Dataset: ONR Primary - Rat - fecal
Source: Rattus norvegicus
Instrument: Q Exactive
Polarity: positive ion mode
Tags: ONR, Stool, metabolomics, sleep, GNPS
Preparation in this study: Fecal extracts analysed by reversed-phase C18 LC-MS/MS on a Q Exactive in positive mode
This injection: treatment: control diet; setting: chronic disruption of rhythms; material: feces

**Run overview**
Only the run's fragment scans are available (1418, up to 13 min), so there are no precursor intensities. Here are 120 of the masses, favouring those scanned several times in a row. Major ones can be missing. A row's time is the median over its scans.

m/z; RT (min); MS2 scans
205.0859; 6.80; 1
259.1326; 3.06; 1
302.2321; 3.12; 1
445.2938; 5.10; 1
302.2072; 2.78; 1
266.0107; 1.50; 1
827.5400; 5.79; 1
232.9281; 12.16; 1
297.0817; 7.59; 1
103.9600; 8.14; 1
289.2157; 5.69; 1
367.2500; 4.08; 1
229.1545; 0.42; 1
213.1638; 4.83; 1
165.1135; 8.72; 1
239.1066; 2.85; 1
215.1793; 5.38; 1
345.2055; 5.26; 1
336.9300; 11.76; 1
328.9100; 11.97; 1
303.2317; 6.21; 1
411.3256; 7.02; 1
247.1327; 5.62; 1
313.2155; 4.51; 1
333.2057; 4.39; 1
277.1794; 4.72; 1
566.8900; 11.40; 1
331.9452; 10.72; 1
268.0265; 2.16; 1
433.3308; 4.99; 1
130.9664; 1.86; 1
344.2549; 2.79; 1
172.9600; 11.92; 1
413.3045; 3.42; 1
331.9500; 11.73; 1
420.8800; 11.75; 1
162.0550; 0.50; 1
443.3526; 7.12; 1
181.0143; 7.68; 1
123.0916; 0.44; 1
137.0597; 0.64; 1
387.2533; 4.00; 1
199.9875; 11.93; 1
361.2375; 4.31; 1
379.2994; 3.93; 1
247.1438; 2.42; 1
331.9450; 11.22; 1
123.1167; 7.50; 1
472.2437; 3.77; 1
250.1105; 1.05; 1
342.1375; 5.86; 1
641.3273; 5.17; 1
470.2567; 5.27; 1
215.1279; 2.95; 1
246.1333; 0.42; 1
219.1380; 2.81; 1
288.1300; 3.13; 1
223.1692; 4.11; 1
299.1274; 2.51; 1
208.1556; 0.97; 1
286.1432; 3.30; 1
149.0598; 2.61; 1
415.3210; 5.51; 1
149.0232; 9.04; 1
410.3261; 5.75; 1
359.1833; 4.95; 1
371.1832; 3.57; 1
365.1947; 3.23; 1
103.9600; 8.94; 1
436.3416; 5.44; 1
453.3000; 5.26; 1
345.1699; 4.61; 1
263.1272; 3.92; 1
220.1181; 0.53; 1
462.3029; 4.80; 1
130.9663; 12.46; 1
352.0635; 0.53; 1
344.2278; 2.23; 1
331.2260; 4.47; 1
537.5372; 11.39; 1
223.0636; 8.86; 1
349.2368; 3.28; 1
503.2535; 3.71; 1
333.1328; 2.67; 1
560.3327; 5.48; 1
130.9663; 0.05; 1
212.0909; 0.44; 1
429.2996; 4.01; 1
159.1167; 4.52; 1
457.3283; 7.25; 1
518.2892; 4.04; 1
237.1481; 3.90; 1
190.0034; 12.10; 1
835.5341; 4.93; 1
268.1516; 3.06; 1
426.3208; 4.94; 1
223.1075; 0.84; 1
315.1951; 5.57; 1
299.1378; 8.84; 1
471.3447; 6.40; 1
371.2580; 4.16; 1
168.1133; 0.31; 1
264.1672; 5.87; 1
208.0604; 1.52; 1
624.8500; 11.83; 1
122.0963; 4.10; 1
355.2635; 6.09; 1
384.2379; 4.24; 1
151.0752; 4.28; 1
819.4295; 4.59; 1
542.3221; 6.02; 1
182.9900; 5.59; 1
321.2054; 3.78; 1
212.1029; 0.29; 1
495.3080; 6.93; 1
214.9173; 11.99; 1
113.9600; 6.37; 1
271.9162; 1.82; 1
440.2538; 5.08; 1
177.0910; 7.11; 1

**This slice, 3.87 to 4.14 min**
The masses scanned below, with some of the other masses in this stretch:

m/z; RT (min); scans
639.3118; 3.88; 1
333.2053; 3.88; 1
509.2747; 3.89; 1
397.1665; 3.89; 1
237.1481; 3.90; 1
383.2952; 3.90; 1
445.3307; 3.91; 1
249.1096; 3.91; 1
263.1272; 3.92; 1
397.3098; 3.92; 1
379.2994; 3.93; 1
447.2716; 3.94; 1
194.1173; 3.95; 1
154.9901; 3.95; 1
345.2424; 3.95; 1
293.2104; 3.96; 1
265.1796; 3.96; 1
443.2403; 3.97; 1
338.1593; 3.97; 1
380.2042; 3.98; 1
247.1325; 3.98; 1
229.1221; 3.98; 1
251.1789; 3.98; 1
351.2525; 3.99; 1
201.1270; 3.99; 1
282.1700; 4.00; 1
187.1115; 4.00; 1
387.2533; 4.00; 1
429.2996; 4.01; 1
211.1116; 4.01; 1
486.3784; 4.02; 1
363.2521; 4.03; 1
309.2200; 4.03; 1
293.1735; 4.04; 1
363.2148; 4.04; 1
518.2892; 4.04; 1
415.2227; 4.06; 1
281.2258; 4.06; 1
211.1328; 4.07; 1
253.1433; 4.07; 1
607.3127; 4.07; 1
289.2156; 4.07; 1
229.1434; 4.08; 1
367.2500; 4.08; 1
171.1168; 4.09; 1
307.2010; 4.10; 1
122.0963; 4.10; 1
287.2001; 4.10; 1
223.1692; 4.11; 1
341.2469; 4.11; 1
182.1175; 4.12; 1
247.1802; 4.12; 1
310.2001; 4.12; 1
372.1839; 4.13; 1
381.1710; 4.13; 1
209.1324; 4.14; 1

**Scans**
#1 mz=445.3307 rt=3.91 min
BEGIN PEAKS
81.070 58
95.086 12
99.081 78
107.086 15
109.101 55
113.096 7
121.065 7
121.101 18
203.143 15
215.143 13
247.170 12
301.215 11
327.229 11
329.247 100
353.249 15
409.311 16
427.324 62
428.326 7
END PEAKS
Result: Ion C28H45O4+, likely [M+H]+ of C28H44O4; structure open. (p = 0.81). Class: Steroids and steroid derivatives.
Assigned peaks:
  81.070 C6H9+
  95.086 C7H11+
  99.081 C6H11O+
  107.086 C8H11+
  109.101 C8H13+
  113.096 C7H13O+
  121.065 C8H9O+
  121.101 C9H13+
  203.143 C14H19O+
  215.143 C15H19O+
  247.170 C16H23O2+
  301.215 C20H29O2+
  329.247 C22H33O2+
  409.311 C28H41O2+ loss of 2 H2O

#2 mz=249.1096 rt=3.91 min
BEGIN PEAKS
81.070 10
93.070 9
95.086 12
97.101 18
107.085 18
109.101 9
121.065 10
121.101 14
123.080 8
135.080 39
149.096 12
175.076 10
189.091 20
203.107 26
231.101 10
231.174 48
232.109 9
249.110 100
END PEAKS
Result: Composition C12H18NaO4+; not identified further. Another ion of the same compound would help confirm this. (p = 0.98).
Assigned peaks:
  81.070 C6H9+
  93.070 C7H9+
  95.086 C7H11+
  97.101 C7H13+
  107.085 C8H11+
  109.101 C8H13+
  121.065 C8H9O+
  121.101 C9H13+
  123.080 C8H11O+
  135.080 C9H11O+
  149.096 C10H13O+
  175.076 C11H11O2+
  189.091 C12H13O2+
  249.110 C12H18NaO4+ (precursor)

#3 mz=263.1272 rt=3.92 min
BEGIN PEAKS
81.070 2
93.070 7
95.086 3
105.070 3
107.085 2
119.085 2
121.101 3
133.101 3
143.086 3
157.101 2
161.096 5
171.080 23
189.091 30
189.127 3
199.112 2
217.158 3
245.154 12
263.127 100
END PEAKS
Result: Ion C15H19O4+, likely [M+H]+ of C15H18O4; structure open. (p = 0.84).
Assigned peaks:
  81.070 C6H9+
  93.070 C7H9+
  95.086 C7H11+
  105.070 C8H9+
  107.085 C8H11+
  119.085 C9H11+
  121.101 C9H13+
  133.101 C10H13+
  143.086 C11H11+
  157.101 C12H13+
  161.096 C11H13O+
  171.080 C12H11O+ loss of C3H8O3
  189.091 C12H13O2+ loss of C3H6O2
  189.127 C13H17O+ loss of C2H2O3
  199.112 C14H15O+ loss of CH2O2 + H2O
  263.127 C15H19O4+ (precursor)
Candidates for C15H18O4 [M+H]+, with the chance of each:
  0.16 Austricine, CC1=CC(=O)C2=C(C)CC(O)C3C(C)C(=O)OC3C12
  0.10 CC1=C2C(=O)C=C(CO)C2C2OC(=O)C(C)C2CC1
  0.74 not listed

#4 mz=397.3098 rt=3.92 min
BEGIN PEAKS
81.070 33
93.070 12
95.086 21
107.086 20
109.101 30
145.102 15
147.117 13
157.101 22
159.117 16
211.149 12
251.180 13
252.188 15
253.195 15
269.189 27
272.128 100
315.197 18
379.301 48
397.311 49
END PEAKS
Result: Composition C27H41O2+; not identified further. (p = 1.00). Class: Steroids and steroid derivatives.
Assigned peaks:
  81.070 C6H9+
  93.070 C7H9+
  95.086 C7H11+
  107.086 C8H11+
  109.101 C8H13+
  145.102 C11H13+
  147.117 C11H15+
  157.101 C12H13+
  159.117 C12H15+
  251.180 C19H23+
  252.188 C19H24+•
  253.195 C19H25+
  379.301 C27H39O+ loss of H2O
  397.311 C27H41O2+ (precursor)

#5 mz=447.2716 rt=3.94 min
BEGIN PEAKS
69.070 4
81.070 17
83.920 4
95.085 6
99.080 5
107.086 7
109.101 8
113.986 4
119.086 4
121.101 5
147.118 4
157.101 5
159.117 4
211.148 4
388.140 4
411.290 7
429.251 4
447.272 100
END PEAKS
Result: Best ion formula, uncertain: C24H40NaO6+. (p = 0.51).
Assigned peaks:
  69.070 C5H9+
  81.070 C6H9+
  95.085 C7H11+
  99.080 C6H11O+
  107.086 C8H11+
  109.101 C8H13+
  119.086 C9H11+
  121.101 C9H13+
  147.118 C11H15+
  157.101 C12H13+
  159.117 C12H15+
  211.148 C16H19+
  447.272 C24H40NaO6+ (precursor)

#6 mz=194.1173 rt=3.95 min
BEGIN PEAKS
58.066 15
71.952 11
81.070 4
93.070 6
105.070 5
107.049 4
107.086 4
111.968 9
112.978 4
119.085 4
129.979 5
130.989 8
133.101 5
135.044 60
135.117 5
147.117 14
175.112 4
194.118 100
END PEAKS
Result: Ion C11H16NO2+, likely [M]+ of C11H16NO2; structure open. (p = 0.76).
Assigned peaks:
  58.066 C3H8N+
  81.070 C6H9+
  93.070 C7H9+
  105.070 C8H9+ loss of C3H7NO2
  107.049 C7H7O+ loss of C4H9NO
  107.086 C8H11+ loss of C3H5NO2
  119.085 C9H11+ loss of C2H5NO2
  133.101 C10H13+ loss of CH3NO2
  135.044 C8H7O2+ loss of C3H9N
  135.117 C10H15+ loss of CHNO2
  194.118 C11H16NO2+ (precursor)
Candidates for C11H16NO2 [M]+, with the chance of each:
  0.48 (4-carboxyphenyl)methyl-trimethylazanium, C[N+](C)(C)Cc1ccc(C(=O)O)cc1
  0.03 (3-carboxyphenyl)methyl-trimethylazanium, C[N+](C)(C)Cc1cccc(C(=O)O)c1
  0.49 not listed

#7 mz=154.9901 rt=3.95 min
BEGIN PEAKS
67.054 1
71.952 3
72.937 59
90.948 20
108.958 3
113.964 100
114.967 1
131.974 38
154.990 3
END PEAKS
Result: Likely inorganic or metal-containing ion. (p = 0.80)

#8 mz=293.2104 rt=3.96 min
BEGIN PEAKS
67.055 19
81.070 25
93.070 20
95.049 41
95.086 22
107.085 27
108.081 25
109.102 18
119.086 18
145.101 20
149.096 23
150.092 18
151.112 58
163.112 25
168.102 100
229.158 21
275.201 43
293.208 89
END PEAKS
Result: Precursor loses H2O to 275.201. Fragments with one fitting formula: 163.112 C11H15O+, 151.112 C10H15O+, 149.096 C10H13O+, 145.101 C11H13+, 119.086 C9H11+, 109.102 C8H13+, 107.085 C8H11+, 95.086 C7H11+, 95.049 C6H7O+, 93.070 C7H9+, 81.070 C6H9+, 67.055 C5H7+. Formula: undetermined. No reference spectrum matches.

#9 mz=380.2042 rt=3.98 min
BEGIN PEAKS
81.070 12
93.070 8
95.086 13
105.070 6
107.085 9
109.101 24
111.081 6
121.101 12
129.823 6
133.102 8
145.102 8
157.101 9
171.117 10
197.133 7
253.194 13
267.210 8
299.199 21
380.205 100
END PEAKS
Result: Fragments with one fitting formula: 171.117 C13H15+, 157.101 C12H13+, 145.102 C11H13+, 133.102 C10H13+, 121.101 C9H13+, 111.081 C7H11O+, 109.101 C8H13+, 107.085 C8H11+, 105.070 C8H9+, 95.086 C7H11+, 93.070 C7H9+, 81.070 C6H9+. Formula: undetermined. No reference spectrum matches.

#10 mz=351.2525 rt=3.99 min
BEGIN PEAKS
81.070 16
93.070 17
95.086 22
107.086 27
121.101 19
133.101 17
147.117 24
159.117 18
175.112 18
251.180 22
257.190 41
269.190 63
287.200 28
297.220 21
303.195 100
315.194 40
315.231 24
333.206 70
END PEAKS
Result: Best ion formula, uncertain: C21H35O4+. (p = 0.57).
Assigned peaks:
  81.070 C6H9+
  93.070 C7H9+
  95.086 C7H11+
  107.086 C8H11+
  121.101 C9H13+
  133.101 C10H13+
  147.117 C11H15+
  159.117 C12H15+
  175.112 C12H15O+
  251.180 C19H23+
  257.190 C18H25O+
  269.190 C19H25O+
  287.200 C19H27O2+
  303.195 C19H27O3+
  315.231 C21H31O2+ loss of 2 H2O
Candidates for C21H34O4 [M+H]+, with the chance of each:
  0.13 3alpha,20alpha,21-Trihydroxy-5beta-pregnane-11-one, CC12CC(=O)C3C(CCC4CC(O)CCC43C)C1CCC2C(O)CO
  0.06 Pregnanetriolone, CC(O)C1(O)CCC2C3CCC4CC(O)CCC4(C)C3C(=O)CC21C
  0.81 not listed

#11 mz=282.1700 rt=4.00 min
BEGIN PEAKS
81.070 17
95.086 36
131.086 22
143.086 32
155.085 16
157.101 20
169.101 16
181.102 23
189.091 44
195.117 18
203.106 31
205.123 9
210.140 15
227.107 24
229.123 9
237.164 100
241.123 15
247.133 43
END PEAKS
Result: Ion C15H24NO4+, likely [M+NH4]+ of C15H20O4; structure open. (p = 0.97).
Assigned peaks:
  81.070 C6H9+
  95.086 C7H11+
  131.086 C10H11+
  143.086 C11H11+
  155.085 C12H11+
  157.101 C12H13+
  169.101 C13H13+
  181.102 C14H13+
  189.091 C12H13O2+
  203.106 C13H15O2+
  205.123 C13H17O2+ loss of C2H7NO2
  229.123 C15H17O2+ loss of 2 H2O + NH3
  247.133 C15H19O3+ loss of H2O + NH3

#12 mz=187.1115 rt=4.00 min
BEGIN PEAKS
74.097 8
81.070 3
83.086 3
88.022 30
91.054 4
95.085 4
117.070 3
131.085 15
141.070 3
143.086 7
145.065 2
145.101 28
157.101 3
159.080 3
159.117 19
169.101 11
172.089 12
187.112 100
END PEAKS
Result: Best ion formula, uncertain: C13H15O+. (p = 0.78).
Assigned peaks:
  81.070 C6H9+
  83.086 C6H11+
  91.054 C7H7+ loss of C6H8O
  95.085 C7H11+ loss of C6H4O
  117.070 C9H9+ loss of C4H6O
  131.085 C10H11+ loss of C3H4O
  141.070 C11H9+ loss of C2H6O
  143.086 C11H11+ loss of C2H4O
  145.065 C10H9O+ loss of C3H6
  145.101 C11H13+ loss of C2H2O
  157.101 C12H13+ loss of CH2O
  159.080 C11H11O+ loss of C2H4
  159.117 C12H15+ loss of CO
  169.101 C13H13+ loss of H2O
  172.089 C12H12O+•
  187.112 C13H15O+ (precursor)

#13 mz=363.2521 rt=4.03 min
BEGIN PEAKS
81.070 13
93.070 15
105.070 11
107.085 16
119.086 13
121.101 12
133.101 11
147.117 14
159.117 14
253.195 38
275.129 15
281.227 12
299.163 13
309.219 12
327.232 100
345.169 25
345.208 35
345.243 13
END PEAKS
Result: Composition C22H35O4+; not identified further. (p = 0.96). Class: Steroids and steroid derivatives. This scan alone may not settle the call.
Assigned peaks:
  81.070 C6H9+
  93.070 C7H9+
  105.070 C8H9+
  107.085 C8H11+
  119.086 C9H11+
  121.101 C9H13+
  133.101 C10H13+
  147.117 C11H15+
  159.117 C12H15+
  253.195 C19H25+
  281.227 C21H29+
  327.232 C22H31O2+ loss of 2 H2O
  345.243 C22H33O3+ loss of H2O

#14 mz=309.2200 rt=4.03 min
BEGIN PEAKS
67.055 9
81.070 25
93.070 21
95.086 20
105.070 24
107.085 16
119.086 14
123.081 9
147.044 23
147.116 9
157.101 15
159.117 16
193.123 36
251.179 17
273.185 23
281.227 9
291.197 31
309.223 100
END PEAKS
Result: Composition C22H29O+; not identified further. This scan alone may not settle the call. (p = 0.93).
Assigned peaks:
  67.055 C5H7+
  81.070 C6H9+
  93.070 C7H9+
  95.086 C7H11+
  105.070 C8H9+
  107.085 C8H11+
  119.086 C9H11+
  123.081 C8H11O+
  147.116 C11H15+
  157.101 C12H13+
  159.117 C12H15+
  251.179 C19H23+ loss of C3H6O
  281.227 C21H29+ loss of CO
  309.223 C22H29O+ (precursor)

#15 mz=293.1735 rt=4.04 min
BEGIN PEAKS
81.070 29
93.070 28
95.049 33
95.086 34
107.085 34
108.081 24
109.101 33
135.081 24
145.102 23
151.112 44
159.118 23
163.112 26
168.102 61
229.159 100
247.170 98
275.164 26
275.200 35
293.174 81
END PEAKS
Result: Best ion formula, uncertain: C17H25O4+. (p = 0.80).
Assigned peaks:
  81.070 C6H9+
  93.070 C7H9+
  95.049 C6H7O+
  95.086 C7H11+
  107.085 C8H11+
  109.101 C8H13+
  135.081 C9H11O+
  145.102 C11H13+
  151.112 C10H15O+
  159.118 C12H15+
  163.112 C11H15O+
  229.159 C16H21O+ loss of CH2O2 + H2O
  247.170 C16H23O2+ loss of CH2O2
  275.164 C17H23O3+ loss of H2O
  293.174 C17H25O4+ (precursor)

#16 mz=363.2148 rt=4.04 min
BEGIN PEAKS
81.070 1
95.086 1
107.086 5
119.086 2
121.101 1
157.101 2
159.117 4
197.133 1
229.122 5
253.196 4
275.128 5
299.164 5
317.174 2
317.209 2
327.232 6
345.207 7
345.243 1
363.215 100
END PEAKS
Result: Best ion formula, uncertain: C21H31O5+. This scan alone may not settle the call. (p = 0.55).
Assigned peaks:
  81.070 C6H9+
  95.086 C7H11+
  107.086 C8H11+
  119.086 C9H11+
  121.101 C9H13+
  157.101 C12H13+
  159.117 C12H15+
  197.133 C15H17+
  229.122 C15H17O2+
  253.196 C19H25+
  275.128 C16H19O4+ loss of C5H12O
  299.164 C19H23O3+
  317.174 C19H25O4+ loss of C2H6O
  345.207 C21H29O4+ loss of H2O
  363.215 C21H31O5+ (precursor)
Candidates for C21H30O5 [M+H]+, with the chance of each:
  0.11 Poststerone, CC(=O)C1CCC2(O)C3=CC(=O)C4CC(O)C(O)CC4(C)C3CCC12C
  0.04 5beta-Dihydroaldosterone, CC12CCC(=O)CC1CCC1C2C(O)CC2(C=O)C(C(=O)CO)CCC12
  0.85 not listed

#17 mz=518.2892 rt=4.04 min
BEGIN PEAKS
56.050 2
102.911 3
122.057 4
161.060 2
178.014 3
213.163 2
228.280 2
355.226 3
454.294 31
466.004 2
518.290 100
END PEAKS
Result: Best ion formula, uncertain: C27H45NNaO5S+. This scan alone may not settle the call. (p = 0.67).
Assigned peaks:
  56.050 C3H6N+
  122.057 C5H9NNaO+
  161.060 C10H9O2+
  213.163 C16H21+
  454.294 C26H41NNaO4+ loss of CH4OS
  518.290 C27H45NNaO5S+ (precursor)

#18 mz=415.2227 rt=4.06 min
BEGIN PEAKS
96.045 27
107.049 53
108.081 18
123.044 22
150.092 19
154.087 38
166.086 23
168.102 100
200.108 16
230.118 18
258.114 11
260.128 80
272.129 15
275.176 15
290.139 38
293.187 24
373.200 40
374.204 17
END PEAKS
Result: Ion C23H31N2O5+, likely [M+H]+ of C23H30N2O5; structure open. (p = 0.77).
Assigned peaks:
  96.045 C5H6NO+
  107.049 C7H7O+
  108.081 C7H10N+
  123.044 C7H7O2+
  150.092 C9H12NO+
  154.087 C8H12NO2+
  166.086 C9H12NO2+
  168.102 C9H14NO2+
  230.118 C14H16NO2+
  260.128 C15H18NO3+
  275.176 C16H23N2O2+
  290.139 C16H20NO4+
  293.187 C16H25N2O3+
  373.200 C22H29O5+ loss of CH2N2

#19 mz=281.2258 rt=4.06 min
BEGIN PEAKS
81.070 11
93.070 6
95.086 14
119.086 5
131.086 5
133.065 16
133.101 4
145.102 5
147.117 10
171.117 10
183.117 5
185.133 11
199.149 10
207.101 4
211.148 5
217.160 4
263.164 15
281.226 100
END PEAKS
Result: Composition C21H29+; not identified further. This scan alone may not settle the call. (p = 0.92).
Assigned peaks:
  81.070 C6H9+
  93.070 C7H9+
  95.086 C7H11+
  119.086 C9H11+
  131.086 C10H11+
  133.101 C10H13+
  145.102 C11H13+
  147.117 C11H15+
  171.117 C13H15+
  183.117 C14H15+ loss of C7H14
  185.133 C14H17+ loss of C7H12
  199.149 C15H19+ loss of C6H10
  211.148 C16H19+ loss of C5H10
  281.226 C21H29+ (precursor)

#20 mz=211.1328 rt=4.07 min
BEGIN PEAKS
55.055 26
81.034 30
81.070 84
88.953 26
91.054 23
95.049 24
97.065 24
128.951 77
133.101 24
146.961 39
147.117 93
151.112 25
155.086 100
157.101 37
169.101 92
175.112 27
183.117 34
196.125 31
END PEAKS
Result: Composition C12H19O3+; not identified further. (p = 1.00).
Assigned peaks:
  55.055 C4H7+
  81.034 C5H5O+
  81.070 C6H9+
  91.054 C7H7+
  95.049 C6H7O+
  97.065 C6H9O+
  133.101 C10H13+ loss of C2H6O3
  147.117 C11H15+ loss of CH2O2 + H2O
  151.112 C10H15O+ loss of C2H4O2
  157.101 C12H13+ loss of 3 H2O
  175.112 C12H15O+ loss of 2 H2O

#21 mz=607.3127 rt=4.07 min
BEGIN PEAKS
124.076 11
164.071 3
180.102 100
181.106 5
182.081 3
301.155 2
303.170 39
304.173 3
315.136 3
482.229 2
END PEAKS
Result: Best ion formula, uncertain: C33H43N4O7+. (p = 0.89). Class: Tetrapyrroles and derivatives.
Assigned peaks:
  124.076 C7H10NO+
  180.102 C10H14NO2+
  303.170 C17H23N2O3+

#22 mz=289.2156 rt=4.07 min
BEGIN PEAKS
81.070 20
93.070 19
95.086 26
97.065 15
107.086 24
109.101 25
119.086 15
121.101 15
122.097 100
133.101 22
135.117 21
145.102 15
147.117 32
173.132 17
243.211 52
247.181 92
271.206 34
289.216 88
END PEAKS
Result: Composition C19H29O2+; not identified further. This scan alone may not settle the call. (p = 0.95).
Assigned peaks:
  81.070 C6H9+
  93.070 C7H9+
  95.086 C7H11+
  97.065 C6H9O+
  107.086 C8H11+
  109.101 C8H13+
  119.086 C9H11+
  121.101 C9H13+
  133.101 C10H13+
  135.117 C10H15+
  145.102 C11H13+
  147.117 C11H15+
  173.132 C13H17+
  243.211 C18H27+ loss of CH2O2
  271.206 C19H27O+ loss of H2O
  289.216 C19H29O2+ (precursor)

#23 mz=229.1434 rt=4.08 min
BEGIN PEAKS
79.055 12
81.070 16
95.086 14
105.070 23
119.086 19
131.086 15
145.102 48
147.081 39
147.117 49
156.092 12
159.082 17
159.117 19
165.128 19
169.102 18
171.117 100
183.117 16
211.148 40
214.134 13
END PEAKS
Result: Composition C12H21O4+; not identified further. (p = 1.00).
Assigned peaks:
  79.055 C6H7+
  81.070 C6H9+
  95.086 C7H11+
  105.070 C8H9+
  119.086 C9H11+
  131.086 C10H11+
  145.102 C11H13+
  147.081 C10H11O+
  147.117 C11H15+
  165.128 C11H17O+ loss of CH2O2 + H2O

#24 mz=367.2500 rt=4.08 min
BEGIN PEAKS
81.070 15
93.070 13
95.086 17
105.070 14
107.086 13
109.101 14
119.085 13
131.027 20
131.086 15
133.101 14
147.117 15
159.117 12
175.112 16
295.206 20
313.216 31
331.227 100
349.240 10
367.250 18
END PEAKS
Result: Precursor loses H2O to 349.240. Fragments with one fitting formula: 159.117 C12H15+, 147.117 C11H15+, 133.101 C10H13+, 131.086 C10H11+, 119.085 C9H11+, 109.101 C8H13+, 107.086 C8H11+, 105.070 C8H9+, 95.086 C7H11+, 93.070 C7H9+, 81.070 C6H9+. Formula: undetermined. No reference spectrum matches.

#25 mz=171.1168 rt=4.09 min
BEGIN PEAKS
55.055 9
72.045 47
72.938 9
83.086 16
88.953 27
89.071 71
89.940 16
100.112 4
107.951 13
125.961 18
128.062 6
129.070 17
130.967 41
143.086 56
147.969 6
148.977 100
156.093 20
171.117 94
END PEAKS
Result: Best ion formula, uncertain: C13H15+. Possibly formed in the source. Much of the strong signal is not assigned to this ion.

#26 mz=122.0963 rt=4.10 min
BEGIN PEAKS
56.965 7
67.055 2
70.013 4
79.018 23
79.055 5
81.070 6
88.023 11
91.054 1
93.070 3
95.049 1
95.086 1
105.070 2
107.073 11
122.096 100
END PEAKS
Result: Ion C8H12N+, likely [M+H]+ of C8H11N; structure open.

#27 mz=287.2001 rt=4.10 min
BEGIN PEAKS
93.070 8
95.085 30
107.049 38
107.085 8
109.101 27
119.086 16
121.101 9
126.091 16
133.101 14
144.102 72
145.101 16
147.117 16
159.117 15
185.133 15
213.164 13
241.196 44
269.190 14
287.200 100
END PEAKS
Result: Composition C19H27O2+; not identified further. (p = 0.99).
Assigned peaks:
  93.070 C7H9+
  95.085 C7H11+
  107.049 C7H7O+
  107.085 C8H11+
  109.101 C8H13+
  119.086 C9H11+
  121.101 C9H13+
  133.101 C10H13+
  145.101 C11H13+
  147.117 C11H15+
  159.117 C12H15+
  185.133 C14H17+
  213.164 C16H21+ loss of C3H6O2
  241.196 C18H25+ loss of CH2O2
  269.190 C19H25O+ loss of H2O
  287.200 C19H27O2+ (precursor)

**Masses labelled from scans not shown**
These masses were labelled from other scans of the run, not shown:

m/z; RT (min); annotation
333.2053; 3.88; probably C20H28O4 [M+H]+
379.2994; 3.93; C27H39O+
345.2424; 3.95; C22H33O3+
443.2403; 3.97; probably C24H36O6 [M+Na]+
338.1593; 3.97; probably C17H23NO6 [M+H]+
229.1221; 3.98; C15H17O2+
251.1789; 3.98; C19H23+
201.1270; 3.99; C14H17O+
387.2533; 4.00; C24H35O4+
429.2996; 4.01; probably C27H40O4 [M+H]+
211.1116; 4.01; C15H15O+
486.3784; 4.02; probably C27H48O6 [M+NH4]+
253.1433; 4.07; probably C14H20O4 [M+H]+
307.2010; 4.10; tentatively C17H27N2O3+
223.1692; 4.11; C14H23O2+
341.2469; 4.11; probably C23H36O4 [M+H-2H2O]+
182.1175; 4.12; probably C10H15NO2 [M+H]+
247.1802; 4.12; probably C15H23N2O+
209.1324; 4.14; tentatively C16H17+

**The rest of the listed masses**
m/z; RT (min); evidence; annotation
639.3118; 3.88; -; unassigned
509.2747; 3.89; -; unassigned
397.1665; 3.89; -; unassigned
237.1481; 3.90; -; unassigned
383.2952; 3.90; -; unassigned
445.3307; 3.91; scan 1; probably C28H44O4 [M+H]+
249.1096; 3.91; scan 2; probably C12H18NaO4+
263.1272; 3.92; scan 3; probably C15H18O4 [M+H]+
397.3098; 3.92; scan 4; C27H41O2+
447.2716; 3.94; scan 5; tentatively C24H40NaO6+
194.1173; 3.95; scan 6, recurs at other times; probably C11H16NO2 [M]+ (perhaps background, or a peak's tail)
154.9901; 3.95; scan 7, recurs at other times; probably an inorganic or metal-containing ion (perhaps background, or a peak's tail)
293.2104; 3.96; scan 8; unassigned
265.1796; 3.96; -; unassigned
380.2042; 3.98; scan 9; unassigned
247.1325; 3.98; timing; probably [M+H-H2O]+ of the molecule that gives 282.1700 (C15H20O4)
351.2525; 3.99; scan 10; tentatively C21H35O4+
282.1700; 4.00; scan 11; probably C15H20O4 [M+NH4]+
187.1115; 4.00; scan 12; tentatively C13H15O+
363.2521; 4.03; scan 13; probably C22H35O4+
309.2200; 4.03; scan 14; probably C22H29O+
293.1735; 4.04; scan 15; tentatively C17H25O4+
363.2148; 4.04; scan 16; tentatively C21H31O5+
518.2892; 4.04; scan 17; tentatively C27H45NNaO5S+
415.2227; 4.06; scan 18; probably C23H30N2O5 [M+H]+
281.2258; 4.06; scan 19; probably C21H29+
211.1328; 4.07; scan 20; C12H19O3+
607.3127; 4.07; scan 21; tentatively C33H43N4O7+
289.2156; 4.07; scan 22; probably C19H29O2+
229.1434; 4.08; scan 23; C12H21O4+
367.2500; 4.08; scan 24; unassigned
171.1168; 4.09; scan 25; tentatively C13H15+ (the spectrum may be mixed)
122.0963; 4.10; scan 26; probably C8H11N [M+H]+
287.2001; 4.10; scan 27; C19H27O2+
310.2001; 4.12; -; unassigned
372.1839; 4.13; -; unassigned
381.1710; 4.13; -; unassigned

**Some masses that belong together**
- At 4.00 min, 2 masses probably come from one molecule, C15H20O4: 282.1700 [M+NH4]+ and 247.1325 [M+H-H2O]+.